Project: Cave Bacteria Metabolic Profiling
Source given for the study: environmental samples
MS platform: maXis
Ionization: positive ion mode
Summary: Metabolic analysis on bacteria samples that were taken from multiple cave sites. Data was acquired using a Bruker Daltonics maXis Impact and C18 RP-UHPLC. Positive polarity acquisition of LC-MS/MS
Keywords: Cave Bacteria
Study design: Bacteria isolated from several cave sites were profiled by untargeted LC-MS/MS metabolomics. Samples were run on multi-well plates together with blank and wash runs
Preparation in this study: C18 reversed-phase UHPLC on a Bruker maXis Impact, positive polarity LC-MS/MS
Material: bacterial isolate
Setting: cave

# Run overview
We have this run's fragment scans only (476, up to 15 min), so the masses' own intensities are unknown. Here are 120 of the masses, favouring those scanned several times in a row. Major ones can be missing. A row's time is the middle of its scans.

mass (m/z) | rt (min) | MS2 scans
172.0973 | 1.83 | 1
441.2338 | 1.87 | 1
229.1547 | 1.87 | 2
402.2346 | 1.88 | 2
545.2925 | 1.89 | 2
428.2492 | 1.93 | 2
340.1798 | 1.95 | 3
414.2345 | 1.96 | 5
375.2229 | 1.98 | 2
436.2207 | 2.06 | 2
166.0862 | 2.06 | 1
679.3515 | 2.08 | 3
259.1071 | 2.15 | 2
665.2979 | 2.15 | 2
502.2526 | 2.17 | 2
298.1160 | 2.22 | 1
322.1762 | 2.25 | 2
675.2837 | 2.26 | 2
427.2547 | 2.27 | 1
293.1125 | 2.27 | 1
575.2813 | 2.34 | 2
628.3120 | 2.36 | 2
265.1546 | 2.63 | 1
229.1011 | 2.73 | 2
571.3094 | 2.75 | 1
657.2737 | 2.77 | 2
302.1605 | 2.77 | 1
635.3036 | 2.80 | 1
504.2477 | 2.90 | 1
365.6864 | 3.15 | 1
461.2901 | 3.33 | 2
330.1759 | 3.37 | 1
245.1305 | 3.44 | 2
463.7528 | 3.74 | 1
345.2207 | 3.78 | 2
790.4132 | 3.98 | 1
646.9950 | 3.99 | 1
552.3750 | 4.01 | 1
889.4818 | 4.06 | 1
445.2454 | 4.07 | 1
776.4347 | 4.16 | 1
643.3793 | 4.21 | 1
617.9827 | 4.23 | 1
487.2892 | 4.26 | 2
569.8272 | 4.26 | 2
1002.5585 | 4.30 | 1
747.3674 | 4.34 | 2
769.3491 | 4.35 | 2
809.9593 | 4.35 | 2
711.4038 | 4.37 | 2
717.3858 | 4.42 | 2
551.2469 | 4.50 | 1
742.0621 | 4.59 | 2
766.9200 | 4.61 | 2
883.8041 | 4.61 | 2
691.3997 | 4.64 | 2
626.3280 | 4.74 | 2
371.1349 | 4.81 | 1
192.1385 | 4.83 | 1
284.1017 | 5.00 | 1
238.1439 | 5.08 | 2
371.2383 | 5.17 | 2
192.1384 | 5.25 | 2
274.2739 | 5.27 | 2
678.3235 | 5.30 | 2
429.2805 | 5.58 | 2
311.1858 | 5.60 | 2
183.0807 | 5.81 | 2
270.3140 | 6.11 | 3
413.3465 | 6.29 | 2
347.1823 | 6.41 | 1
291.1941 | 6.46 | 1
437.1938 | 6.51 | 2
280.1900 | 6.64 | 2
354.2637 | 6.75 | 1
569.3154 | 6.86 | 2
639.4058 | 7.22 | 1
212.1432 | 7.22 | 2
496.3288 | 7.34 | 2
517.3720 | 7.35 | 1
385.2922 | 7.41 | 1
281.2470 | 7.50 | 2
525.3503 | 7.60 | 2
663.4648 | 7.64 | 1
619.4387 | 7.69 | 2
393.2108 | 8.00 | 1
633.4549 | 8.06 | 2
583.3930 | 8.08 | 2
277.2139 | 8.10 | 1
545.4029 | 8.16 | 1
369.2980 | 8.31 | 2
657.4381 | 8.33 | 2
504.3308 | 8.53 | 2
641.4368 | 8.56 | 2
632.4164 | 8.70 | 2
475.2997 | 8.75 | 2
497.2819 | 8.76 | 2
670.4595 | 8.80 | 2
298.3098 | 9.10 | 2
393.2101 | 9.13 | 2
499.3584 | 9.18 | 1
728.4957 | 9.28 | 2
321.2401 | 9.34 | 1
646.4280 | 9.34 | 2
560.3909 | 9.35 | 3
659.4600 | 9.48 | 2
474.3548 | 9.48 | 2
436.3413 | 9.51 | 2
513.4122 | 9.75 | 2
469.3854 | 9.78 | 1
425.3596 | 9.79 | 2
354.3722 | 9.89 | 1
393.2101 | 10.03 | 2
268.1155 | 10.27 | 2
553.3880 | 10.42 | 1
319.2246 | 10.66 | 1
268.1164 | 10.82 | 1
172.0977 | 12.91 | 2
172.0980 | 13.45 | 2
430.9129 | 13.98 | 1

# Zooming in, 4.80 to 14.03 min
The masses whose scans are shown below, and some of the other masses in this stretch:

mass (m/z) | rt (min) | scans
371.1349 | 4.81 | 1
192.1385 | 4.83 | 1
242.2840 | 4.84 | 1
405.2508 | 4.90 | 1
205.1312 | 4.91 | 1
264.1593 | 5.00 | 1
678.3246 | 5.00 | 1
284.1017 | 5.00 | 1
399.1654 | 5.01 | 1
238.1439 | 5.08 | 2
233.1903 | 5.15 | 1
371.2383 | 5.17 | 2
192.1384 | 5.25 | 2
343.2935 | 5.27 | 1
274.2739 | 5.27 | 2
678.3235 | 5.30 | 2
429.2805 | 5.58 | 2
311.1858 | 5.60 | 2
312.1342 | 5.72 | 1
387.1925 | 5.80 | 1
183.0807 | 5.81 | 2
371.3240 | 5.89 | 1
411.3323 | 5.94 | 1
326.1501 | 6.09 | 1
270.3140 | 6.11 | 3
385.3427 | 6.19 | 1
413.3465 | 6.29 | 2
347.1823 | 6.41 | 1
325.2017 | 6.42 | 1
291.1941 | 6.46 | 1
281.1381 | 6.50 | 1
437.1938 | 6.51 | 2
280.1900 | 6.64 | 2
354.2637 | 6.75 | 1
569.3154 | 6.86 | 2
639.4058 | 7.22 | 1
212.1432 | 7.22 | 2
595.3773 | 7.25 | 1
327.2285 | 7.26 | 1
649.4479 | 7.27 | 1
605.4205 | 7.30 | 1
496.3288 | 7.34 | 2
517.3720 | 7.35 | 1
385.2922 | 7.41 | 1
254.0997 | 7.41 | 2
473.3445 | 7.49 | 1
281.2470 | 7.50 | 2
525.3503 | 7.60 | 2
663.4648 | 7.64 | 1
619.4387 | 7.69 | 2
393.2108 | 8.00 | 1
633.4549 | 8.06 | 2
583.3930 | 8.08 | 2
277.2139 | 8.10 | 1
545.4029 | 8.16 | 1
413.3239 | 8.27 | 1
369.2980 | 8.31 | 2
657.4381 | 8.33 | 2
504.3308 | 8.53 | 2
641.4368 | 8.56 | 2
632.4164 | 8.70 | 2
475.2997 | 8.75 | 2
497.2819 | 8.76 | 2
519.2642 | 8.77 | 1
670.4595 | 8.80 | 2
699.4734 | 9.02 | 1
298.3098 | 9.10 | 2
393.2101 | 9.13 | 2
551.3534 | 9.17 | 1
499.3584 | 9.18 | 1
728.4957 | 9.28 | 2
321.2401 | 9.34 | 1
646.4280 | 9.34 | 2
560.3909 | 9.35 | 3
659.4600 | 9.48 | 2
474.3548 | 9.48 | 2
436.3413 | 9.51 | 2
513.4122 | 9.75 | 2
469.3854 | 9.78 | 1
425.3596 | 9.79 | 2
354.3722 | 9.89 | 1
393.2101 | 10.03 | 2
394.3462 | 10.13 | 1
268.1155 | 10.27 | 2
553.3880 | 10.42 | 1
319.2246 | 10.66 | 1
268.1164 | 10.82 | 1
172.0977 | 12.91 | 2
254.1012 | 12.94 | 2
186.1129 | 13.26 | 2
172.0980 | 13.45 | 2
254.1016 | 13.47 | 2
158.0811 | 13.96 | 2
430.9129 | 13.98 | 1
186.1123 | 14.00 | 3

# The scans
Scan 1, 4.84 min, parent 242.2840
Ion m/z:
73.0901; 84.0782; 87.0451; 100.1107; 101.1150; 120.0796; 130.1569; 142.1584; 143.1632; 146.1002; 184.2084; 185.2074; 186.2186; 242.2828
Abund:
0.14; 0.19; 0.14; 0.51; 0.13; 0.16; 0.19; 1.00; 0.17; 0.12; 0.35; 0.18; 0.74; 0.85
Tentatively Tetrabutylammonium, CCCC[N+](CCCC)(CCCC)CCCC (C16H36N, [M]+).

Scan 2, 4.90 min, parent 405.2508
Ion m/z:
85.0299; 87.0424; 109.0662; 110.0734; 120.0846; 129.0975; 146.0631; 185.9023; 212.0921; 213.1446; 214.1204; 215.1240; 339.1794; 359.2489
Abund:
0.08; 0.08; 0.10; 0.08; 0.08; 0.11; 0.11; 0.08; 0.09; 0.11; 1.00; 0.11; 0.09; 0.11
Ion C24H34N2NaO2+, likely [2M+Na]+ of C12H17NO; structure open. Another ion of the same compound would help confirm this. (p = 0.73).
Peak assignments: m/z 359.2489 C23H32N2Na+ loss of CH2O2; m/z 109.0662 C7H9O+; m/z 87.0424 C4H7O2+; m/z 85.0299 C4H5O2+

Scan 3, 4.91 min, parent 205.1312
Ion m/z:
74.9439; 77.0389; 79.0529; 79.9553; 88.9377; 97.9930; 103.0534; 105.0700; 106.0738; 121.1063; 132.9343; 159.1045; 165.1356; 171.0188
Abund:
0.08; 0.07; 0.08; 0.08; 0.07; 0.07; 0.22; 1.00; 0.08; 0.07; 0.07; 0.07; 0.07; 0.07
Ranked ion formulas (unconfirmed): C12H17N2O+ 0.13. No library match.

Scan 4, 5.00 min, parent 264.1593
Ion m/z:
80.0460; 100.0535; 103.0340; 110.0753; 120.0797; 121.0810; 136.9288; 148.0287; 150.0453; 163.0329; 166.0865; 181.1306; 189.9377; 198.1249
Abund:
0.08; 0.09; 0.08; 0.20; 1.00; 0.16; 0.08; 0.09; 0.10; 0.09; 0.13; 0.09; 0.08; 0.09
Ion C15H22NO3+, likely [M+H]+ of C15H21NO3; structure open. (p = 0.84). Likely class: Carboxylic acids and derivatives.
Peak assignments: m/z 166.0865 C9H12NO2+ loss of C6H10O; m/z 120.0797 C8H10N+
Ranked candidates for C15H21NO3 [M+H]+: 2-(4-methylpentanoylamino)-3-phenylpropanoic acid, CC(C)CCC(=O)NC(Cc1ccccc1)C(=O)O: 0.29; Phe-C6:0, CCCCCC(=O)NC(Cc1ccccc1)C(=O)O: 0.19; not listed: 0.52

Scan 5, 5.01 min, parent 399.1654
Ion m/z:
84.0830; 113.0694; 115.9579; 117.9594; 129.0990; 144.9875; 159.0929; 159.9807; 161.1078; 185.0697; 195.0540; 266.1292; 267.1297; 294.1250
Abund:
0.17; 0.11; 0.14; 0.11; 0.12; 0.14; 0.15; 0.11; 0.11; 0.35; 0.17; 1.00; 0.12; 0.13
Ion C20H23N4O5+, likely [M+H]+ of C20H22N4O5; structure open. A better scan would help confirm this. (p = 0.90).
Peak assignments: m/z 294.1250 C17H16N3O2+; m/z 266.1292 C16H16N3O+; m/z 195.0540 C12H7N2O+; m/z 185.0697 C11H9N2O+; m/z 161.1078 C10H13N2+; m/z 159.0929 C10H11N2+; m/z 144.9875 C3HN2O5+; m/z 113.0694 C5H9N2O+
Ranked candidates for C20H22N4O5 [M+H]+: CC(C)C(NC(=O)c1cc2c(cn1)[nH]c1ccccc12)C(=O)NC(CO)C(=O)O (in silico): 0.17; not listed: 0.83

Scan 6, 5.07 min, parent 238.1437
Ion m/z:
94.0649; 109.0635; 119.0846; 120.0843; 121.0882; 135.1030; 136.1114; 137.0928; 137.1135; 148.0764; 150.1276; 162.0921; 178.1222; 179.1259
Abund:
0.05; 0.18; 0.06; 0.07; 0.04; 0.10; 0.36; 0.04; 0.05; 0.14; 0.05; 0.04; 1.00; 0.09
Ion C13H20NO3+, likely [M+H]+ of C13H19NO3; structure open. (p = 0.83).
Peak assignments: m/z 178.1222 C11H16NO+ loss of C2H4O2; m/z 162.0921 C10H12NO+ loss of C3H8O2; m/z 150.1276 C10H16N+ loss of C3H4O3; m/z 148.0764 C9H10NO+ loss of C4H10O2; m/z 136.1114 C9H14N+; m/z 135.1030 C6H15O3+; m/z 119.0846 C9H11+; m/z 109.0635 C7H9O+; m/z 94.0649 C6H8N+

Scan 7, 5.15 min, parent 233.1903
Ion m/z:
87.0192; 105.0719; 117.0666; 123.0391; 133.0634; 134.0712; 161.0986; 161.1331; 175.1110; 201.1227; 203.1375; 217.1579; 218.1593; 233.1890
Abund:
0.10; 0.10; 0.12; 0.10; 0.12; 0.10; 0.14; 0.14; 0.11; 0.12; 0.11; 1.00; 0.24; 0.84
Best ion formula, uncertain: C16H25O+. (p = 0.87).
Peak assignments: m/z 233.1890 precursor; m/z 217.1579 C15H21O+ loss of CH4; m/z 175.1110 C12H15O+ loss of C4H10; m/z 161.1331 C12H17+ loss of C4H8O; m/z 133.0634 C9H9O+
Ranked candidates for C16H24O [M+H]+: 1-(2,6,6-Trimethyl-2-cyclohexen-1-yl)-1,6-heptadien-3-one, C=CCCC(=O)C=CC1C(C)=CCCC1(C)C: 0.32; COc1cc2c(cc1C)C(C(C)C)CCC2C: 0.03; COc1cc2c(cc1C)C(C)CCC2C(C)C: 0.03; not listed: 0.62

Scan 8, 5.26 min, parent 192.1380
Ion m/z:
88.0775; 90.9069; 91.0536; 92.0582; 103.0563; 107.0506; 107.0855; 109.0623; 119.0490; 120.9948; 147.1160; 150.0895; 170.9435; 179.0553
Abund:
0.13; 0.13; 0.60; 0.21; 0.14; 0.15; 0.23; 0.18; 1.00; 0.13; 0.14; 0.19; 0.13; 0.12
Ion C12H18NO+, likely [M+H]+ of C12H17NO; structure open.

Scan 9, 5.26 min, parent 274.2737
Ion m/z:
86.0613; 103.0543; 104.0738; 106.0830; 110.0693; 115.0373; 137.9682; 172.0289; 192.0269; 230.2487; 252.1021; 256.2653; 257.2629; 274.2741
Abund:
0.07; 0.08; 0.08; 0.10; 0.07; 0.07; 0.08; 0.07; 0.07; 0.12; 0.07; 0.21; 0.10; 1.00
Best ion formula, uncertain: C16H36NO2+.

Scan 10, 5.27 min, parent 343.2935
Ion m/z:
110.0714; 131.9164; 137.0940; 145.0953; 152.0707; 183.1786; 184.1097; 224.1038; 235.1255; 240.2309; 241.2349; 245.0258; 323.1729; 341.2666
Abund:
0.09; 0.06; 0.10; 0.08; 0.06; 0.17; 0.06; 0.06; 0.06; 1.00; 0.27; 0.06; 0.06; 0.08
Best ion formula, uncertain: C19H39N2O3+. (p = 0.88).
Peak assignments: m/z 240.2309 C15H30NO+; m/z 152.0707 C8H10NO2+; m/z 137.0940 C4H13N2O3+

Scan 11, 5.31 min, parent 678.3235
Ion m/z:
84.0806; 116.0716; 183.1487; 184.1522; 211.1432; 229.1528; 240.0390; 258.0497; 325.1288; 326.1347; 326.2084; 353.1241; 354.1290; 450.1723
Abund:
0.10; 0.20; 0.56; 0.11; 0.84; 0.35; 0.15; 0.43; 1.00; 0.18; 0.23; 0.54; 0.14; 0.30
Low-mass fragments fit 116.0716 C5H10NO2+, 84.0806 C5H10N+. Formula: undetermined. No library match.

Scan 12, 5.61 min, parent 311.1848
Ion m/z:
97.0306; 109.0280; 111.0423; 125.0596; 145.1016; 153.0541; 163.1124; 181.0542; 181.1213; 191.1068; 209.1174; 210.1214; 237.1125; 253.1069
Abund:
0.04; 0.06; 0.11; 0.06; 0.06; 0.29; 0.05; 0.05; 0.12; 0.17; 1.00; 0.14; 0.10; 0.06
Ion C17H27O5+, likely [M+H]+ of C17H26O5; structure open. (p = 0.86).
Peak assignments: m/z 253.1069 C13H17O5+ loss of C4H10; m/z 237.1125 C13H17O4+ loss of C4H10O; m/z 209.1174 C12H17O3+; m/z 191.1068 C12H15O2+; m/z 181.1213 C11H17O2+; m/z 163.1124 C11H15O+; m/z 153.0541 C8H9O3+; m/z 145.1016 C11H13+; m/z 125.0596 C7H9O2+; m/z 111.0423 C6H7O2+; m/z 109.0280 C6H5O2+

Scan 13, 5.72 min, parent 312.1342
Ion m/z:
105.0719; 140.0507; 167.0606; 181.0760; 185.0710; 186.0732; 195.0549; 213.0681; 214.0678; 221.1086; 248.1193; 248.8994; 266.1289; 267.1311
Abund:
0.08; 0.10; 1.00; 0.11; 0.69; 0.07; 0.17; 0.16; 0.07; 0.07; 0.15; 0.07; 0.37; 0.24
Tentatively CC(C)C(NC(=O)c1cc2c(cn1)[nH]c1ccccc12)C(=O)O (C17H17N3O3, [M+H]+). (p = 0.54).
Peak assignments: m/z 266.1289 C16H16N3O+ loss of CH2O2; m/z 248.1193 C16H14N3+ loss of CH2O2 + H2O; m/z 221.1086 C15H13N2+ loss of C2H5NO3; m/z 213.0681 C12H9N2O2+ loss of C5H9NO; m/z 195.0549 C12H7N2O+; m/z 185.0710 C11H9N2O+; m/z 181.0760 C12H9N2+; m/z 167.0606 C11H7N2+; m/z 140.0507 C10H6N+
Ranked candidates for C17H17N3O3 [M+H]+: CC(C)C(NC(=O)c1cc2c(cn1)[nH]c1ccccc12)C(=O)O: 0.54; CC(C)C(NC(=O)c1nccc2c1[nH]c1ccccc12)C(=O)O (in silico): 0.05; not listed: 0.41

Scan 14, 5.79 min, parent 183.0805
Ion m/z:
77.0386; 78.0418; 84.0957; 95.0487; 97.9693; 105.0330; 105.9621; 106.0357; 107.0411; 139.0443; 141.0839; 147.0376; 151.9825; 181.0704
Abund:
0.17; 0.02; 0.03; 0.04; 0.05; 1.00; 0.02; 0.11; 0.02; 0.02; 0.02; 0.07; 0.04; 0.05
Tentatively Benzophenone, O=C(c1ccccc1)c1ccccc1 (C13H10O, [M+H]+). A better scan would help confirm this. (p = 0.52).
Peak assignments: m/z 105.0330 C7H5O+ loss of C6H6; m/z 95.0487 C6H7O+ loss of C7H4; m/z 77.0386 C6H5+
Ranked candidates for C13H10O [M+H]+: Benzophenone, O=C(c1ccccc1)c1ccccc1: 0.52; Carlina oxide, C(#Cc1ccco1)Cc1ccccc1: 0.03; 2-(3-phenylpropa-1,2-dienyl)furan, C(=Cc1ccccc1)=Cc1ccco1: 0.03; not listed: 0.42

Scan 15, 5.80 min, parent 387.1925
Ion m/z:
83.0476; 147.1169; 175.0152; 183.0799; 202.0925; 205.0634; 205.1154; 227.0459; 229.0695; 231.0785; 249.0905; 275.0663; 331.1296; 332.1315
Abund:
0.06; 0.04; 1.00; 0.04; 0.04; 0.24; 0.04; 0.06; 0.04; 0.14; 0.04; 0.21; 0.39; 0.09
Best ion formula, uncertain: C19H32O6P+. (p = 0.66).
Peak assignments: m/z 331.1296 C15H24O6P+ loss of C4H8; m/z 275.0663 C11H16O6P+; m/z 249.0905 C10H18O5P+; m/z 231.0785 C10H16O4P+; m/z 227.0459 C10H12O4P+; m/z 175.0152 C6H8O4P+; m/z 147.1169 C11H15+; m/z 83.0476 C5H7O+
Ranked candidates for C19H31O6P [M+H]+: CC(C)(C)c1ccc(OP2(=O)OCC(CO)(CO)CO2)c(C(C)(C)C)c1 (in silico): 0.18; not listed: 0.82

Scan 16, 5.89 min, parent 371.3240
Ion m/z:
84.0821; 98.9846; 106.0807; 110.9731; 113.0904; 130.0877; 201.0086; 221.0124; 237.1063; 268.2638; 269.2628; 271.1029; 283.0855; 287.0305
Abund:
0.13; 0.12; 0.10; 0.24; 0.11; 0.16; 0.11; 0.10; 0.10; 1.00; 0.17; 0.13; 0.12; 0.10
Best ion formula, uncertain: C21H43N2O3+. A better scan would help confirm this. (p = 0.85).
Peak assignments: m/z 268.2638 C17H34NO+; m/z 130.0877 C6H12NO2+; m/z 84.0821 C5H10N+

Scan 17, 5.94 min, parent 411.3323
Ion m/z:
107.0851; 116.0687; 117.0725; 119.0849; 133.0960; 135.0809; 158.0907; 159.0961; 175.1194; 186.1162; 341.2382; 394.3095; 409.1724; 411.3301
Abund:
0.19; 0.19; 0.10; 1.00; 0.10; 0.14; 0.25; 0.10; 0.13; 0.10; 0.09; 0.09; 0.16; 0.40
Best ion formula, uncertain: C22H43N4O3+. Another ion of the same compound would help confirm this. (p = 0.80).
Peak assignments: m/z 411.3301 precursor; m/z 394.3095 C22H40N3O3+ loss of NH3; m/z 175.1194 C6H15N4O2+; m/z 158.0907 C6H12N3O2+; m/z 135.0809 C9H11O+; m/z 133.0960 C5H13N2O2+; m/z 119.0849 C9H11+; m/z 107.0851 C8H11+

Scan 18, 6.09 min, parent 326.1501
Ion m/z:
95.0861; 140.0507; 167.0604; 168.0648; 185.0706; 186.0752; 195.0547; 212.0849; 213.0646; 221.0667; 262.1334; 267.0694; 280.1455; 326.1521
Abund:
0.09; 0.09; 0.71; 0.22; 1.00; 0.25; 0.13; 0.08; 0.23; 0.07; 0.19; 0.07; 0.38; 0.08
Ion C18H20N3O3+, likely [M+H]+ of C18H19N3O3; structure open. (p = 0.82).
Peak assignments: m/z 326.1521 precursor; m/z 280.1455 C17H18N3O+ loss of CH2O2; m/z 262.1334 C17H16N3+ loss of CH2O2 + H2O; m/z 213.0646 C12H9N2O2+; m/z 195.0547 C12H7N2O+; m/z 185.0706 C11H9N2O+; m/z 167.0604 C11H7N2+; m/z 140.0507 C10H6N+; m/z 95.0861 C7H11+

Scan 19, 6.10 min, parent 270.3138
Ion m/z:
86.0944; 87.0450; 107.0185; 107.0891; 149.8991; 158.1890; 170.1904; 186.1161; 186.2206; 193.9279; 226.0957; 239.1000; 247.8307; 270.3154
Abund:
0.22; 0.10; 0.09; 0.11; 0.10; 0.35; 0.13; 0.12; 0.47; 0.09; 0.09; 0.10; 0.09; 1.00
Best ion formula, uncertain: C18H40N+.

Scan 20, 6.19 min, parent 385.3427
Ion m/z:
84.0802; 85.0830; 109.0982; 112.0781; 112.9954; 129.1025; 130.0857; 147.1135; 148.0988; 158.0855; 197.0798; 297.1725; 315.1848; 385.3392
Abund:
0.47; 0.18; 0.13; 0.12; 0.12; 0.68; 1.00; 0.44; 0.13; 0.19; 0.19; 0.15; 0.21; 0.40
[M+H]+ of C22H44N2O3; a weak lead is Lys-C16:0, CCCCCCCCCCCCCCCC(=O)NC(CCCCN)C(=O)O or something close to it.

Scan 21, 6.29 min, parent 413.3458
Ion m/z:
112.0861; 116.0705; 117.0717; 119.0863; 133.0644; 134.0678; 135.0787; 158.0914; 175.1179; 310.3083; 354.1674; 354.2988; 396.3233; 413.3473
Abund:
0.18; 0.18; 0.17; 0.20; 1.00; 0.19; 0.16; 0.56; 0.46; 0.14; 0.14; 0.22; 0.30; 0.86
Ion C22H45N4O3+, likely [M+H]+ of C22H44N4O3; structure open. (p = 0.80). Likely class: Carboxylic acids and derivatives.
Peak assignments: m/z 413.3473 precursor; m/z 396.3233 C22H42N3O3+ loss of NH3; m/z 354.2988 C21H40NO3+ loss of CH5N3; m/z 310.3083 C20H40NO+; m/z 175.1179 C6H15N4O2+; m/z 158.0914 C6H12N3O2+; m/z 133.0644 C9H9O+; m/z 119.0863 C9H11+; m/z 117.0717 C9H9+; m/z 116.0705 C5H10NO2+; m/z 112.0861 C5H10N3+
Ranked candidates for C22H44N4O3 [M+H]+: C16:0 N-Acyl Arginine, CCCCCCCCCCCCCCCC(=O)NC(CCCN=C(N)N)C(=O)O: 0.25; not listed: 0.75

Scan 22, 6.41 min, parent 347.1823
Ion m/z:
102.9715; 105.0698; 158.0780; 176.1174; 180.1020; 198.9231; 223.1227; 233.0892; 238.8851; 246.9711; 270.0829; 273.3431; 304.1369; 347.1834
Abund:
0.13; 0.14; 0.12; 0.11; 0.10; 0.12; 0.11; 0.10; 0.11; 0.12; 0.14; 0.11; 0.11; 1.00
Best ion formula, uncertain: C18H28NaO5+. Another ion of the same compound would help confirm this.

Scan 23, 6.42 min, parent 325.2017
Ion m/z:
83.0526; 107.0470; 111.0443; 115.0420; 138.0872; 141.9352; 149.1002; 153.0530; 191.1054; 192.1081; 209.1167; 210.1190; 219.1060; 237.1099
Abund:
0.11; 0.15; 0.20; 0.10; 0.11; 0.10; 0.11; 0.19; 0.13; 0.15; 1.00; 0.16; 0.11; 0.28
Best ion formula, uncertain: C18H29O5+. (p = 0.60).
Peak assignments: m/z 237.1099 C13H17O4+ loss of C5H12O; m/z 209.1167 C12H17O3+; m/z 191.1054 C12H15O2+; m/z 153.0530 C8H9O3+; m/z 111.0443 C6H7O2+

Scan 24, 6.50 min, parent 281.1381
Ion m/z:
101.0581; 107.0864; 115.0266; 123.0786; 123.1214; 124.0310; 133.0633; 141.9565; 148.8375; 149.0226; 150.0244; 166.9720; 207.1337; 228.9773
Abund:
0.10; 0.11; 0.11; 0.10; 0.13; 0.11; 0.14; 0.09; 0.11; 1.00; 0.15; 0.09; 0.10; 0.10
Best ion formula, uncertain: C15H21O5+. (p = 0.71).
Peak assignments: m/z 149.0226 C8H5O3+; m/z 133.0633 C9H9O+; m/z 123.0786 C8H11O+; m/z 107.0864 C8H11+; m/z 101.0581 C5H9O2+

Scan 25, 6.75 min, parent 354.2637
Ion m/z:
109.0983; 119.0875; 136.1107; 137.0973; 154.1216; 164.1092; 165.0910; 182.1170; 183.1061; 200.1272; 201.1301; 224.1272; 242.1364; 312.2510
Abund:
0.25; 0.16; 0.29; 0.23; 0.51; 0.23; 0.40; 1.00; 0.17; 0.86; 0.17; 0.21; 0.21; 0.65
Ion C20H36NO4+, likely [M+H]+ of C20H35NO4; structure open. (p = 0.71).
Peak assignments: m/z 312.2510 C18H34NO3+ loss of C2H2O; m/z 242.1364 C12H20NO4+; m/z 224.1272 C12H18NO3+; m/z 200.1272 C10H18NO3+; m/z 182.1170 C10H16NO2+; m/z 165.0910 C10H13O2+; m/z 154.1216 C9H16NO+; m/z 137.0973 C9H13O+; m/z 136.1107 C9H14N+; m/z 119.0875 C9H11+

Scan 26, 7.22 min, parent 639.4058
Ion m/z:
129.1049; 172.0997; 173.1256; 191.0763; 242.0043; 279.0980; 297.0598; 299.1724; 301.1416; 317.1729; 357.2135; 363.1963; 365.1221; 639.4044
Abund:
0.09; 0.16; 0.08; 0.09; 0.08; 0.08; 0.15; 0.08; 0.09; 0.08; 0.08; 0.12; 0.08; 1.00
Best ion formula, uncertain: C33H60NaO10+. Another ion of the same compound would help confirm this.

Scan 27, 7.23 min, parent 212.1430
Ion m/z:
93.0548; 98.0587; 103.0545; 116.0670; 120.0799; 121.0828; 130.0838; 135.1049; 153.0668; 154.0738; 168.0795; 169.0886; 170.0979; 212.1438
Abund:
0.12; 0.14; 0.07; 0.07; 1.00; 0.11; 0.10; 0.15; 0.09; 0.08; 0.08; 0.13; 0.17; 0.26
Ion C15H18N+, likely [M+H]+ of C15H17N; structure open. (p = 0.84).
Peak assignments: m/z 212.1438 precursor; m/z 170.0979 C12H12N+ loss of C3H6; m/z 168.0795 C12H10N+ loss of C3H8; m/z 120.0799 C8H10N+ loss of C7H8; m/z 103.0545 C8H7+

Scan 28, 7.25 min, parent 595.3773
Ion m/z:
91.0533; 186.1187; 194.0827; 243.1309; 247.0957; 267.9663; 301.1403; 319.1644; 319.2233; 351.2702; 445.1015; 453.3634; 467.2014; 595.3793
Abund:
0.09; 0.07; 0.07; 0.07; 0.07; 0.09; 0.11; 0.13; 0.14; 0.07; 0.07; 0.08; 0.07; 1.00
Best ion formula, uncertain: C31H56NaO9+. Another ion of the same compound would help confirm this.

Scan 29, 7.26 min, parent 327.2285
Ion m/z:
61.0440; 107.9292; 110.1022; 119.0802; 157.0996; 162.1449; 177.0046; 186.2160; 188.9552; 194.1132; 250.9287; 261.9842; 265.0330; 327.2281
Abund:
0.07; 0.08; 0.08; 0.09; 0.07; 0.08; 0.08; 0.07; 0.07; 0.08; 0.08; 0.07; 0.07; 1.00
Best ion formula, uncertain: C22H31O2+. A better scan would help confirm this.

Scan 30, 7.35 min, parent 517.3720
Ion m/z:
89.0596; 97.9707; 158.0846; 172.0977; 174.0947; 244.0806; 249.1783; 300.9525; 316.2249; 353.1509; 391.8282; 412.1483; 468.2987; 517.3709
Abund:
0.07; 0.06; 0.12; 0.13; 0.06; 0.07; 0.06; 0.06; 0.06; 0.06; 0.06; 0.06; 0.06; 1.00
Best ion formula, uncertain: C26H54NaO8+. Another ion of the same compound would help confirm this.

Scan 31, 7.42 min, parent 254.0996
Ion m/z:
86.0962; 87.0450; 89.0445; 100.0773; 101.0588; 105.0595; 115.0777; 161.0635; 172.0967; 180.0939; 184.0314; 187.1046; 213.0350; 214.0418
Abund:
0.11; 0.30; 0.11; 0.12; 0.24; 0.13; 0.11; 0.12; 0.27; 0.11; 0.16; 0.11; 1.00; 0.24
Low-mass fragments fit 87.0450 C4H7O2+, 86.0962 C5H12N+. Formula: undetermined. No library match.

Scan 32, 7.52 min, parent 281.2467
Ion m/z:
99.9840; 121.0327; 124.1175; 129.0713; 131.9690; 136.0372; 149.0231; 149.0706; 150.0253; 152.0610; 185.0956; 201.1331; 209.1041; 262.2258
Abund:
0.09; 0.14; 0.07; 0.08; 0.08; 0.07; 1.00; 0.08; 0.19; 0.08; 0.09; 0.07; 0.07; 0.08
Best ion formula, uncertain: C18H33O2+. A better scan would help confirm this. Some main peaks are unassigned, so the spectrum may be mixed.

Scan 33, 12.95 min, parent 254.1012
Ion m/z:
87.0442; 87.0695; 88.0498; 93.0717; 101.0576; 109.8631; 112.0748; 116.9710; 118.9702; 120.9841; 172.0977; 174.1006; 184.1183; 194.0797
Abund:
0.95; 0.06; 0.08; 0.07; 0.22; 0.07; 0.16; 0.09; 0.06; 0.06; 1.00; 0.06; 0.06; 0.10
Tentatively 2-[acetyl(2-acetyloxyethyl)amino]ethyl acetate, CC(=O)OCCN(CCOC(C)=O)C(C)=O (C10H17NO5, [M+Na]+). (p = 0.60).
Peak assignments: m/z 194.0797 C8H13NNaO3+ loss of C2H4O2; m/z 172.0977 C8H14NO3+ loss of C2H3NaO2; m/z 93.0717 C7H9+; m/z 87.0442 C4H7O2+
Ranked candidates for C10H17NO5 [M+Na]+: 2-[acetyl(2-acetyloxyethyl)amino]ethyl acetate, CC(=O)OCCN(CCOC(C)=O)C(C)=O: 0.60; not listed: 0.40

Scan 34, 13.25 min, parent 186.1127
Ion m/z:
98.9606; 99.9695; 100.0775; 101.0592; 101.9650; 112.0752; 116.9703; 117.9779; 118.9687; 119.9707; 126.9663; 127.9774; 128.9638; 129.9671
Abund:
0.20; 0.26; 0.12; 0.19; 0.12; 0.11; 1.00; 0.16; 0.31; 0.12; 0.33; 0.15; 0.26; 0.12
Best ion formula, uncertain: C9H16NO3+. This spectrum alone may not be enough to confirm it. Some main peaks are unassigned, so the spectrum may be mixed.

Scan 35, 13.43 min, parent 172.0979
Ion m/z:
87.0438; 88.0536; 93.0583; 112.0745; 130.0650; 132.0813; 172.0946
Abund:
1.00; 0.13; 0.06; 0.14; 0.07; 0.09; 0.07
Best ion formula, uncertain: C8H14NO3+. (p = 0.57).
Peak assignments: m/z 112.0745 C6H10NO+ loss of C2H4O2; m/z 87.0438 C4H7O2+ loss of C4H7NO

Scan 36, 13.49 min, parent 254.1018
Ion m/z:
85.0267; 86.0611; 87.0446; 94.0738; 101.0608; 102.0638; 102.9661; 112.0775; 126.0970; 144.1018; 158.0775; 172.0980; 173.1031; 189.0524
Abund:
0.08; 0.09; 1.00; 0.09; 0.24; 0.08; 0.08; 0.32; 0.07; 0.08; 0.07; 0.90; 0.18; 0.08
Ion C10H17NNaO5+, likely [M+Na]+ of C10H17NO5; structure open. (p = 0.77). Likely class: Carboxylic acids and derivatives.
Peak assignments: m/z 172.0980 C8H14NO3+ loss of C2H3NaO2; m/z 158.0775 C5H13NNaO3+ loss of C5H4O2; m/z 144.1018 C7H14NO2+; m/z 112.0775 C6H10NO+; m/z 101.0608 C5H9O2+; m/z 87.0446 C4H7O2+; m/z 86.0611 C4H8NO+
Ranked candidates for C10H17NO5 [M+Na]+: 2-[acetyl(2-acetyloxyethyl)amino]ethyl acetate, CC(=O)OCCN(CCOC(C)=O)C(C)=O: 0.51; not listed: 0.49

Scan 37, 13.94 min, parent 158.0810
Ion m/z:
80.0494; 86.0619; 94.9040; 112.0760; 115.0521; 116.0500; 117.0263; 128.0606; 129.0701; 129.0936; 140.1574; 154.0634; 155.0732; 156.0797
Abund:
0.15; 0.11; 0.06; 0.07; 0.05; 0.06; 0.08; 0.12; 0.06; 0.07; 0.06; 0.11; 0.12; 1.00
Best ion formula, uncertain: C7H12NO3+. Some main peaks are unassigned, so the spectrum may be mixed.

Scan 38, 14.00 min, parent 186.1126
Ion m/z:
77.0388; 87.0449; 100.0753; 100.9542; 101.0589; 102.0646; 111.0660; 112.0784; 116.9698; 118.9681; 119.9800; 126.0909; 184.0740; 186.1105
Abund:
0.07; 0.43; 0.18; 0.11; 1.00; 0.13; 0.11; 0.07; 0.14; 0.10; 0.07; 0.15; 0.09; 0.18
Ion C9H16NO3+, likely [M+H]+ of C9H15NO3; structure open. (p = 0.85).
Peak assignments: m/z 186.1105 precursor; m/z 126.0909 C7H12NO+ loss of C2H4O2; m/z 101.0589 C5H9O2+ loss of C4H7NO; m/z 100.0753 C5H10NO+ loss of C4H6O2; m/z 87.0449 C4H7O2+ loss of C5H9NO; m/z 77.0388 C6H5+

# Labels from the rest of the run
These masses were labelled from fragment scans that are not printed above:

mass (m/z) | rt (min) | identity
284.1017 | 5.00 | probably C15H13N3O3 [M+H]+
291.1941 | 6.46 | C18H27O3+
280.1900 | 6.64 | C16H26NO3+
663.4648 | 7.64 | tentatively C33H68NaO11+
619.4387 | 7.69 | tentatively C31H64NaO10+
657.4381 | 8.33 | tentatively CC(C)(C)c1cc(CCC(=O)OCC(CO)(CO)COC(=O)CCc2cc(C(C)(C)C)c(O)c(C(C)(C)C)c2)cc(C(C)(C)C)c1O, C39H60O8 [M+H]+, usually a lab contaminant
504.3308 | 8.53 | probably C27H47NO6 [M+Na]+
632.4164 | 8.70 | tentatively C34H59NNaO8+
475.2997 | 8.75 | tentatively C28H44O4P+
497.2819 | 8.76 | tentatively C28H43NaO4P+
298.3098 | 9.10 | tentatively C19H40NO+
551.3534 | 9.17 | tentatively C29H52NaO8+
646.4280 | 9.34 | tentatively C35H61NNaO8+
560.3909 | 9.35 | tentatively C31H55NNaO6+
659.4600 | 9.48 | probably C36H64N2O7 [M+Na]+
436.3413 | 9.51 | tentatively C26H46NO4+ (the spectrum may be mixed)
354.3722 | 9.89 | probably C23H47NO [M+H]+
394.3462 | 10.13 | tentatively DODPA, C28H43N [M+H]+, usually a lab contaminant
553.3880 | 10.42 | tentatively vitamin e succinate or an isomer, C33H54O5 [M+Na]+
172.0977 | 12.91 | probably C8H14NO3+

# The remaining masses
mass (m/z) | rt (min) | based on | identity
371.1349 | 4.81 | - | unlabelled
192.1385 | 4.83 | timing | probably [M+H]+ of the molecule that gives 405.2508 (C12H17NO)
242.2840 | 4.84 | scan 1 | tentatively Tetrabutylammonium, C16H36N [M]+, usually a lab contaminant
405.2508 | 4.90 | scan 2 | probably C12H17NO [2M+Na]+
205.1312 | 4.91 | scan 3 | unlabelled
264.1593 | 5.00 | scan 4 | probably C15H21NO3 [M+H]+
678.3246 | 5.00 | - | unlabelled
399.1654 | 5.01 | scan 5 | probably C20H22N4O5 [M+H]+
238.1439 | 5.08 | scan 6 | probably C13H19NO3 [M+H]+
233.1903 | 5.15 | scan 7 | tentatively C16H25O+
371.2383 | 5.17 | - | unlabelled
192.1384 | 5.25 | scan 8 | probably C12H17NO [M+H]+
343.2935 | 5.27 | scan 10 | tentatively C19H39N2O3+
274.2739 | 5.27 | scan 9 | tentatively C16H36NO2+
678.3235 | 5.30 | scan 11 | unlabelled
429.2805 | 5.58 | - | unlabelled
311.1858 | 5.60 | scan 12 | probably C17H26O5 [M+H]+
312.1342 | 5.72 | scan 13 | tentatively CC(C)C(NC(=O)c1cc2c(cn1)[nH]c1ccccc12)C(=O)O, C17H17N3O3 [M+H]+
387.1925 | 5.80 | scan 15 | tentatively C19H32O6P+
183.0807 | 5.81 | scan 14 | tentatively Benzophenone, C13H10O [M+H]+, usually a lab contaminant
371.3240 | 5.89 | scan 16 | tentatively C21H43N2O3+
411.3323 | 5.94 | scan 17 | tentatively C22H43N4O3+
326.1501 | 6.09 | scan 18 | probably C18H19N3O3 [M+H]+
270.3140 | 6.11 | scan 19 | tentatively C18H40N+
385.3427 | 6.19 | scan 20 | tentatively Lys-C16:0 or an isomer, C22H44N2O3 [M+H]+
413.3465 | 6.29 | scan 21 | probably C22H44N4O3 [M+H]+
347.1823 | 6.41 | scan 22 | tentatively C18H28NaO5+
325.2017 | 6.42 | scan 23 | tentatively C18H29O5+
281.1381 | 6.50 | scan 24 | tentatively C15H21O5+
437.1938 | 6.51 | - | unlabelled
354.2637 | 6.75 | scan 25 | probably C20H35NO4 [M+H]+
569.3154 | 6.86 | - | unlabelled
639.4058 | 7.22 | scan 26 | tentatively C33H60NaO10+
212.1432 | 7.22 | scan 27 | probably C15H17N [M+H]+
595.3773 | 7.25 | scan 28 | tentatively C31H56NaO9+
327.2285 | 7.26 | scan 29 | tentatively C22H31O2+
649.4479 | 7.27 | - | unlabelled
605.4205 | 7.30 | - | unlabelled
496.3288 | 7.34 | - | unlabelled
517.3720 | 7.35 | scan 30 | tentatively C26H54NaO8+
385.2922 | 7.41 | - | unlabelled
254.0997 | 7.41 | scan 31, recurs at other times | unlabelled (perhaps background, or a peak's tail)
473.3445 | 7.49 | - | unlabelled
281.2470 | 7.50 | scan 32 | tentatively C18H33O2+ (the spectrum may be mixed)
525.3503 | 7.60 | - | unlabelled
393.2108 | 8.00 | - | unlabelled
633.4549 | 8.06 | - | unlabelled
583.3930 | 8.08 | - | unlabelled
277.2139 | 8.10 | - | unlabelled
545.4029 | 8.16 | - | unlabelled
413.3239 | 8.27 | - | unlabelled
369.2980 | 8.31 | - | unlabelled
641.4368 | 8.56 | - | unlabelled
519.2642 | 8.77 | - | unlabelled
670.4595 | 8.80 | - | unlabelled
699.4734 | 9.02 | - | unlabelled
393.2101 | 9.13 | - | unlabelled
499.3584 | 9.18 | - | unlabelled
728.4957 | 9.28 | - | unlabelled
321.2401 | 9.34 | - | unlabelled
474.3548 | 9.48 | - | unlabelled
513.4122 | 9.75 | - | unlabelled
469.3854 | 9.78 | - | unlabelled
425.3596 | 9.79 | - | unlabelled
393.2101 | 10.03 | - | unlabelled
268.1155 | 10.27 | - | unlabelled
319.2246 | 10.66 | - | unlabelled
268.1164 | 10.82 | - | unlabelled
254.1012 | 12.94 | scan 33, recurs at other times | tentatively 2-[acetyl(2-acetyloxyethyl)amino]ethyl acetate, C10H17NO5 [M+Na]+, usually a lab contaminant (perhaps background, or a peak's tail)
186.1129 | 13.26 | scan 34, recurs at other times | tentatively C9H16NO3+ (the spectrum may be mixed) (perhaps background, or a peak's tail)
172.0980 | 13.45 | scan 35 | tentatively C8H14NO3+
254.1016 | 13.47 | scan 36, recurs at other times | probably C10H17NO5 [M+Na]+ (perhaps background, or a peak's tail)
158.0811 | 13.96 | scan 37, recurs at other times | tentatively C7H12NO3+ (the spectrum may be mixed) (perhaps background, or a peak's tail)
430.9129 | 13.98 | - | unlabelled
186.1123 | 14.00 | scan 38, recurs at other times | probably C9H15NO3 [M+H]+ (perhaps background, or a peak's tail)

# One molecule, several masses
- At 4.90 min, 2 masses probably come from one molecule, C12H17NO: 405.2508 [2M+Na]+ and 192.1385 [M+H]+.